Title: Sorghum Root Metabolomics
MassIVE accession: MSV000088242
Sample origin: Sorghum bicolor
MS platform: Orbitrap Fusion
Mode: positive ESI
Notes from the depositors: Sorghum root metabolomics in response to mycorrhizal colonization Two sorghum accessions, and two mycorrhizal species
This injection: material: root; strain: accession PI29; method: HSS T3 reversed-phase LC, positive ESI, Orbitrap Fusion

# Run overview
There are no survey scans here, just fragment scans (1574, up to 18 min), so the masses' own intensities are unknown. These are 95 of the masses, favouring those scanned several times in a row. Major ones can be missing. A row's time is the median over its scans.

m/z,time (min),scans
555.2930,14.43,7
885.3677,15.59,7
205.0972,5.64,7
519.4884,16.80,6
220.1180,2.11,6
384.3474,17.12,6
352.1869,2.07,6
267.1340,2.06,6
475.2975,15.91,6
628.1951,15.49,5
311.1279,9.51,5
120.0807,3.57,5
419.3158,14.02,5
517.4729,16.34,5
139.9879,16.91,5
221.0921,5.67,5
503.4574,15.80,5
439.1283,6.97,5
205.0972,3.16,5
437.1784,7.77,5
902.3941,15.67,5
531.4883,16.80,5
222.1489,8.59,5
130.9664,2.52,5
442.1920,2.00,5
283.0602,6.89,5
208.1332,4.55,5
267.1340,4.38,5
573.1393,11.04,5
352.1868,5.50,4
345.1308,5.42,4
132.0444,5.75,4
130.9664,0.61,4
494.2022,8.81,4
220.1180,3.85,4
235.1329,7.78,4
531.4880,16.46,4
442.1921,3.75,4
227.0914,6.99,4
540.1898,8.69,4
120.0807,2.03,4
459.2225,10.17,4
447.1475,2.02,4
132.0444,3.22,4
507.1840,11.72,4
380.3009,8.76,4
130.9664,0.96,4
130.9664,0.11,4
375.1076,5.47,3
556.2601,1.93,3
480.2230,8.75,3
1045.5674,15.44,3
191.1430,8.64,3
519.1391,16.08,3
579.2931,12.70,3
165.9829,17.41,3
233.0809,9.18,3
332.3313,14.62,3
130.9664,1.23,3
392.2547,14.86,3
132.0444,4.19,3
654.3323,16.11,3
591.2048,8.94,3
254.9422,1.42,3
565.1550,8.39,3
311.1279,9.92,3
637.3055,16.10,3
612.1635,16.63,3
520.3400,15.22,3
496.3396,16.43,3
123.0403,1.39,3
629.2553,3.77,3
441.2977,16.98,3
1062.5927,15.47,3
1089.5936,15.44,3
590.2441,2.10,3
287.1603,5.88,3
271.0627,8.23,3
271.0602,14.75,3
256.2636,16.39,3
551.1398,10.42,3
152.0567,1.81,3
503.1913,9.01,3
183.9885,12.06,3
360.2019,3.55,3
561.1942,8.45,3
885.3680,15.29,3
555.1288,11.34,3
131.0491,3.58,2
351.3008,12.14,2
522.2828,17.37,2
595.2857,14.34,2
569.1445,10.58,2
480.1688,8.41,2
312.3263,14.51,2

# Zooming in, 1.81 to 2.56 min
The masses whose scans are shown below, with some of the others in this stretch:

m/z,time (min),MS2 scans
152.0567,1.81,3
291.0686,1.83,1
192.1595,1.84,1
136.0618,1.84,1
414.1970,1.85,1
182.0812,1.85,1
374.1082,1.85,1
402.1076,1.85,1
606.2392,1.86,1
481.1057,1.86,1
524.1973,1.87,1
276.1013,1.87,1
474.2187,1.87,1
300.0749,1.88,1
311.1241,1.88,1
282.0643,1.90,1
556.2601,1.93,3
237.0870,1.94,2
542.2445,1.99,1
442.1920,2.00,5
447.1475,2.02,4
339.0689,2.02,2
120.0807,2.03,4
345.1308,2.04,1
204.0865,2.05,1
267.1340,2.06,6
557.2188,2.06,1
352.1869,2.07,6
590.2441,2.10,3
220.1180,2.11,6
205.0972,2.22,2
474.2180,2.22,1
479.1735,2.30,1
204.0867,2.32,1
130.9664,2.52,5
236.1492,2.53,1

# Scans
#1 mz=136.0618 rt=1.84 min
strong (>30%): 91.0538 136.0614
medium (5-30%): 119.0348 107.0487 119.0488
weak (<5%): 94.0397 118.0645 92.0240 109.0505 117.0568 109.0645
Ion formula C5H6N5+; adduct and structure open. Much of the strong signal is not assigned to this ion.

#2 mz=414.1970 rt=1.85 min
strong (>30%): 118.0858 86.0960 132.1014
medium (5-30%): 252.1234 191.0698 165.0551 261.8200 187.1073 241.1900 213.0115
Low-mass fragments fit 132.1014 C6H14NO2+, 118.0858 C5H12NO2+, 86.0960 C5H12N+. Possible markers: 86.0960 (leucine or isoleucine immonium). No formula scored well. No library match.

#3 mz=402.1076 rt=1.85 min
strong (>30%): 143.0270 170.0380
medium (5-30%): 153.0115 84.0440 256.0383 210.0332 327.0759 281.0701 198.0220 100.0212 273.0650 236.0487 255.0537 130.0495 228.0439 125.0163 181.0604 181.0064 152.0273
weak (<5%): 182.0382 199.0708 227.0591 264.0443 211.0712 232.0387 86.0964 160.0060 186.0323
C14H20N5O7S+; most likely C14H19N5O7S as [M+H]+. No structure assigned. Confidence 0.86. Class: Carboxylic acids and derivatives.
Fragment ions: 281.0701 C11H13N4O3S+ | 273.0650 C9H13N4O4S+ | 256.0383 C9H10N3O4S+ | 255.0537 C9H11N4O3S+ | 236.0487 C10H10N3O2S+ | 227.0591 C8H11N4O2S+ | 211.0712 C9H11N2O4+ | 210.0332 C8H8N3O2S+ | 199.0708 C8H11N2O4+ | 198.0220 C8H8NO3S+ | 182.0382 C7H8N3OS+ | 181.0604 C8H9N2O3+ | 181.0064 C7H5N2O2S+ | 170.0380 C6H8N3OS+ | 153.0115 C6H5N2OS+ | 152.0273 C6H6N3S+ | 143.0270 C5H7N2OS+ | 130.0495 C5H8NO3+ | 125.0163 C5H5N2S+ | 100.0212 C4H6NS+ | 84.0440 C4H6NO+

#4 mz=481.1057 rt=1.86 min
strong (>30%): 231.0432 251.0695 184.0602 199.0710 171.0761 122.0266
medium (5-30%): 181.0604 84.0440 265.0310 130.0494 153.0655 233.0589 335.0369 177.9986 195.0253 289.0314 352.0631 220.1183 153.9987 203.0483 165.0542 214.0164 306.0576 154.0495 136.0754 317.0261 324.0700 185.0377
C16H25N4O9S2+; most likely C16H24N4O9S2 as [M+H]+. No structure assigned. Confidence 0.72. Class: Carboxylic acids and derivatives.
Fragment ions: 352.0631 C13H20O7S2+• | 324.0700 C14H14NO8+ | 265.0310 C8H13N2O4S2+ | 220.1183 C10H22NS2+ | 214.0164 C8H8NO4S+ | 199.0710 C8H11N2O4+ | 184.0602 C8H10NO4+ | 181.0604 C8H9N2O3+ | 171.0761 C7H11N2O3+ | 165.0542 C9H9O3+ | 154.0495 C7H8NO3+ | 153.9987 C3H8NO2S2+ | 153.0655 C7H9N2O2+ | 136.0754 C8H10NO+ | 130.0494 C5H8NO3+ | 122.0266 C3H8NO2S+ | 84.0440 C4H6NO+

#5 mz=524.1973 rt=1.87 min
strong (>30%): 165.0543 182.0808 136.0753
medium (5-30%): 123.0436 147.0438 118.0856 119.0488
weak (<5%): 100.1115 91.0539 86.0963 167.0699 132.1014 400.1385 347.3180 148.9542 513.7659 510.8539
The ion is best explained as C21H34NO14+.
Fragment ions: 182.0808 C9H12NO3+ | 165.0543 C9H9O3+ | 147.0438 C9H7O2+ | 123.0436 C7H7O2+ | 119.0488 C8H7O+

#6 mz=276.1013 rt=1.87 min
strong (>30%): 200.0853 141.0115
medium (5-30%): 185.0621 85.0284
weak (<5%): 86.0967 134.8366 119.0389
Candidate ion formulas, none certain: C10H18N3O4S+, score 0.83. The first would be C10H17N3O4S as [M+H]+. If C10H18N3O4S+: assigned product ions: 200.0853 C8H14N3OS+, 185.0621 C9H13O2S+, 141.0115 C5H5N2OS+, 85.0284 C4H5O2+. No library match.

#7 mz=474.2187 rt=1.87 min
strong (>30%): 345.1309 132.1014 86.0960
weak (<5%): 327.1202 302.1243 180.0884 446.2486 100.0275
Ion formula probably C18H36NO13+. This ion alone may not settle the call. Confidence 0.59.

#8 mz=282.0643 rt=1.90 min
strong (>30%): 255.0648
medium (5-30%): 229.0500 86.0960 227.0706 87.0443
Ion formula C9H16NO7S+; adduct and structure open. This ion alone may not settle the call. Much of the strong signal is not assigned to this ion.

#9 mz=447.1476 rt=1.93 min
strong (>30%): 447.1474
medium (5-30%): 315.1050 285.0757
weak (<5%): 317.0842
Ion formula C17H28NaO12+; adduct and structure open. This ion alone may not settle the call.

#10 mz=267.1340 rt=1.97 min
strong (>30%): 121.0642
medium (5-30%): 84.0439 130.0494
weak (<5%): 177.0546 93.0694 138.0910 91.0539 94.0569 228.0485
Tentatively gamma-glutamyltyramine, NC(CCC(=O)NCCc1ccc(O)cc1)C(=O)O or a related isomer (C13H18N2O4, [M+H]+). Confidence 0.53. Class: Carboxylic acids and derivatives.
Fragment ions: 130.0494 C5H8NO3+ | 121.0642 C8H9O+ | 84.0439 C4H6NO+
Structure candidates for C13H18N2O4 [M+H]+, most likely first: gamma-glutamyltyramine, NC(CCC(=O)NCCc1ccc(O)cc1)C(=O)O, p=0.48 | NC(=O)CCC(NCCc1ccc(O)cc1)C(=O)O, p=0.03 | none of these, p=0.49

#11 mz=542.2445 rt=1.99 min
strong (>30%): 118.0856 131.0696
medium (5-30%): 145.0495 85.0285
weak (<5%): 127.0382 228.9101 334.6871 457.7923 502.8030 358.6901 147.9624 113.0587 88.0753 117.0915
Ion formula probably C22H40NO14+. Confidence 0.53.
Fragment ions: 145.0495 C6H9O4+ | 131.0696 C6H11O3+ | 127.0382 C6H7O3+ | 118.0856 C5H12NO2+ | 85.0285 C4H5O2+

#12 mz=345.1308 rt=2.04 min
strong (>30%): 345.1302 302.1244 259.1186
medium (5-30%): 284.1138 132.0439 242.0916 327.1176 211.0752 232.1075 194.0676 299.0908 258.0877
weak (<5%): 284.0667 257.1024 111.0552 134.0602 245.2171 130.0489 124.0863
Probably not a sample metabolite as such: calcium adduct ion, CaC11H26N2O6Na+. Confidence 0.56.

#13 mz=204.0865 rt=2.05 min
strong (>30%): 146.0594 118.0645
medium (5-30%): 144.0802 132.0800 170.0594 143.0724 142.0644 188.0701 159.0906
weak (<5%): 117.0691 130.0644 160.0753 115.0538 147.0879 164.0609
Ion formula probably C8H14NO5+. The call may need more than this one scan. Much of the strong signal is not assigned to this ion.

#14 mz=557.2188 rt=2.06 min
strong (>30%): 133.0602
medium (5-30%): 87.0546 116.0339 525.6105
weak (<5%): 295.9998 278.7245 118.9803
Low-mass fragments fit 116.0339 C4H6NO3+, 87.0546 C3H7N2O+. Candidate ion formulas, none certain: C21H37N2O15+, score 0.46. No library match.

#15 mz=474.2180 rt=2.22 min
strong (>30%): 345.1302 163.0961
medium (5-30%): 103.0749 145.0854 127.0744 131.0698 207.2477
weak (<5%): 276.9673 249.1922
C18H36NO13+; most likely C18H32O13 as [M+NH4]+. No structure assigned. Much of the strong signal is not assigned to this ion.

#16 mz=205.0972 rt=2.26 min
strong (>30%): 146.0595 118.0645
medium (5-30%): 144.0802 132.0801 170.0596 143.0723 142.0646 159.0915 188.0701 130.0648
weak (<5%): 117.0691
C11H13N2O2+; most likely C11H12N2O2 as [M+H]+. No structure assigned. Confidence 0.95. Class: Indoles and derivatives.
Fragment ions: 188.0701 C11H10NO2+ loss of NH3 | 170.0596 C11H8NO+ loss of H2O + NH3 | 159.0915 C10H11N2+ loss of CH2O2 | 146.0595 C9H8NO+ loss of C2H5NO | 144.0802 C10H10N+ loss of CH3NO2 | 143.0723 C10H9N+• | 142.0646 C10H8N+ loss of CH5NO2 | 132.0801 C9H10N+ loss of C2H3NO2 | 130.0648 C9H8N+ loss of C2H5NO2 | 118.0645 C8H8N+ loss of C3H5NO2 | 117.0691 C9H9+ loss of C2H4N2O2

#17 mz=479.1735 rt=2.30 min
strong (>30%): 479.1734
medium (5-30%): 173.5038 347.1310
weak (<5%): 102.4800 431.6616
Ion formula probably C18H32NaO13+. A better scan would help confirm this.

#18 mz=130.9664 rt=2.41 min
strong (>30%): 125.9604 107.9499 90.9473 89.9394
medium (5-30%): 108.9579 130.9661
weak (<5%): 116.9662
Reads as inorganic or metal-containing ion. Confidence 0.80.

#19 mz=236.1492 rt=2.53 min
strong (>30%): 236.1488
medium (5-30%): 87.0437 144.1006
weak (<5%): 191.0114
Ion formula probably C10H22NO5+. Confidence 0.50.
Fragment ions: 236.1488 C10H22NO5+ (precursor) | 144.1006 C7H14NO2+ loss of C3H8O3 | 87.0437 C4H7O2+

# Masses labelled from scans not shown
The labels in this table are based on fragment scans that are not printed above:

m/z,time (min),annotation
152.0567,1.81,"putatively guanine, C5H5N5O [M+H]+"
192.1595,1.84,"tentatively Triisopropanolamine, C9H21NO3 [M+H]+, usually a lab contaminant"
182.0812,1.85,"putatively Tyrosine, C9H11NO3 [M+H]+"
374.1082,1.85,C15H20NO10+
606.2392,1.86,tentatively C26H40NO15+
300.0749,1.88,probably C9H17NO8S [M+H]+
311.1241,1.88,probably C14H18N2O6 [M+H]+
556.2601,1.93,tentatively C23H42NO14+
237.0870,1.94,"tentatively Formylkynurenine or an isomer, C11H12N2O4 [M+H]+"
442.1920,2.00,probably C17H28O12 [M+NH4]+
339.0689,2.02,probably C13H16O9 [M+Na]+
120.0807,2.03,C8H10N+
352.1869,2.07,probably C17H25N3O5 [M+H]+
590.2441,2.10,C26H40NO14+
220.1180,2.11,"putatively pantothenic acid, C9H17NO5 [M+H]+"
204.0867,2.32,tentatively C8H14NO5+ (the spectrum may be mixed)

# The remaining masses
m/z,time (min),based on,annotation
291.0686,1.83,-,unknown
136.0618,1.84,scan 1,probably C5H6N5+ (the spectrum may be mixed)
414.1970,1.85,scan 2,unknown
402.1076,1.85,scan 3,probably C14H19N5O7S [M+H]+
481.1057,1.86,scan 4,probably C16H24N4O9S2 [M+H]+
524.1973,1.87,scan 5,C21H34NO14+
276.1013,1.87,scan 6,unknown
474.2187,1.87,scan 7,tentatively C18H36NO13+
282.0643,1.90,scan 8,probably C9H16NO7S+ (the spectrum may be mixed)
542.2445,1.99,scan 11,tentatively C22H40NO14+
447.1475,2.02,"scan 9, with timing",probably [M+Na]+ of the molecule that gives 442.1920 (C17H28O12)
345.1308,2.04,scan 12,probably a calcium adduct ion
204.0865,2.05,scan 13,tentatively C8H14NO5+ (the spectrum may be mixed)
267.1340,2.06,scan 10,"tentatively gamma-glutamyltyramine or an isomer, C13H18N2O4 [M+H]+"
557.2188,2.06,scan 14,unknown
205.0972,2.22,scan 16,probably C11H12N2O2 [M+H]+
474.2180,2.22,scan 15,probably C18H32O13 [M+NH4]+ (the spectrum may be mixed)
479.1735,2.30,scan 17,tentatively C18H32NaO13+
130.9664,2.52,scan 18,probably an inorganic or metal-containing ion
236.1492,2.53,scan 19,tentatively C10H22NO5+

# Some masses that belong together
- At 2.00 min, 2 masses probably come from one molecule, C17H28O12: 442.1920 [M+NH4]+ and 447.1475 [M+Na]+.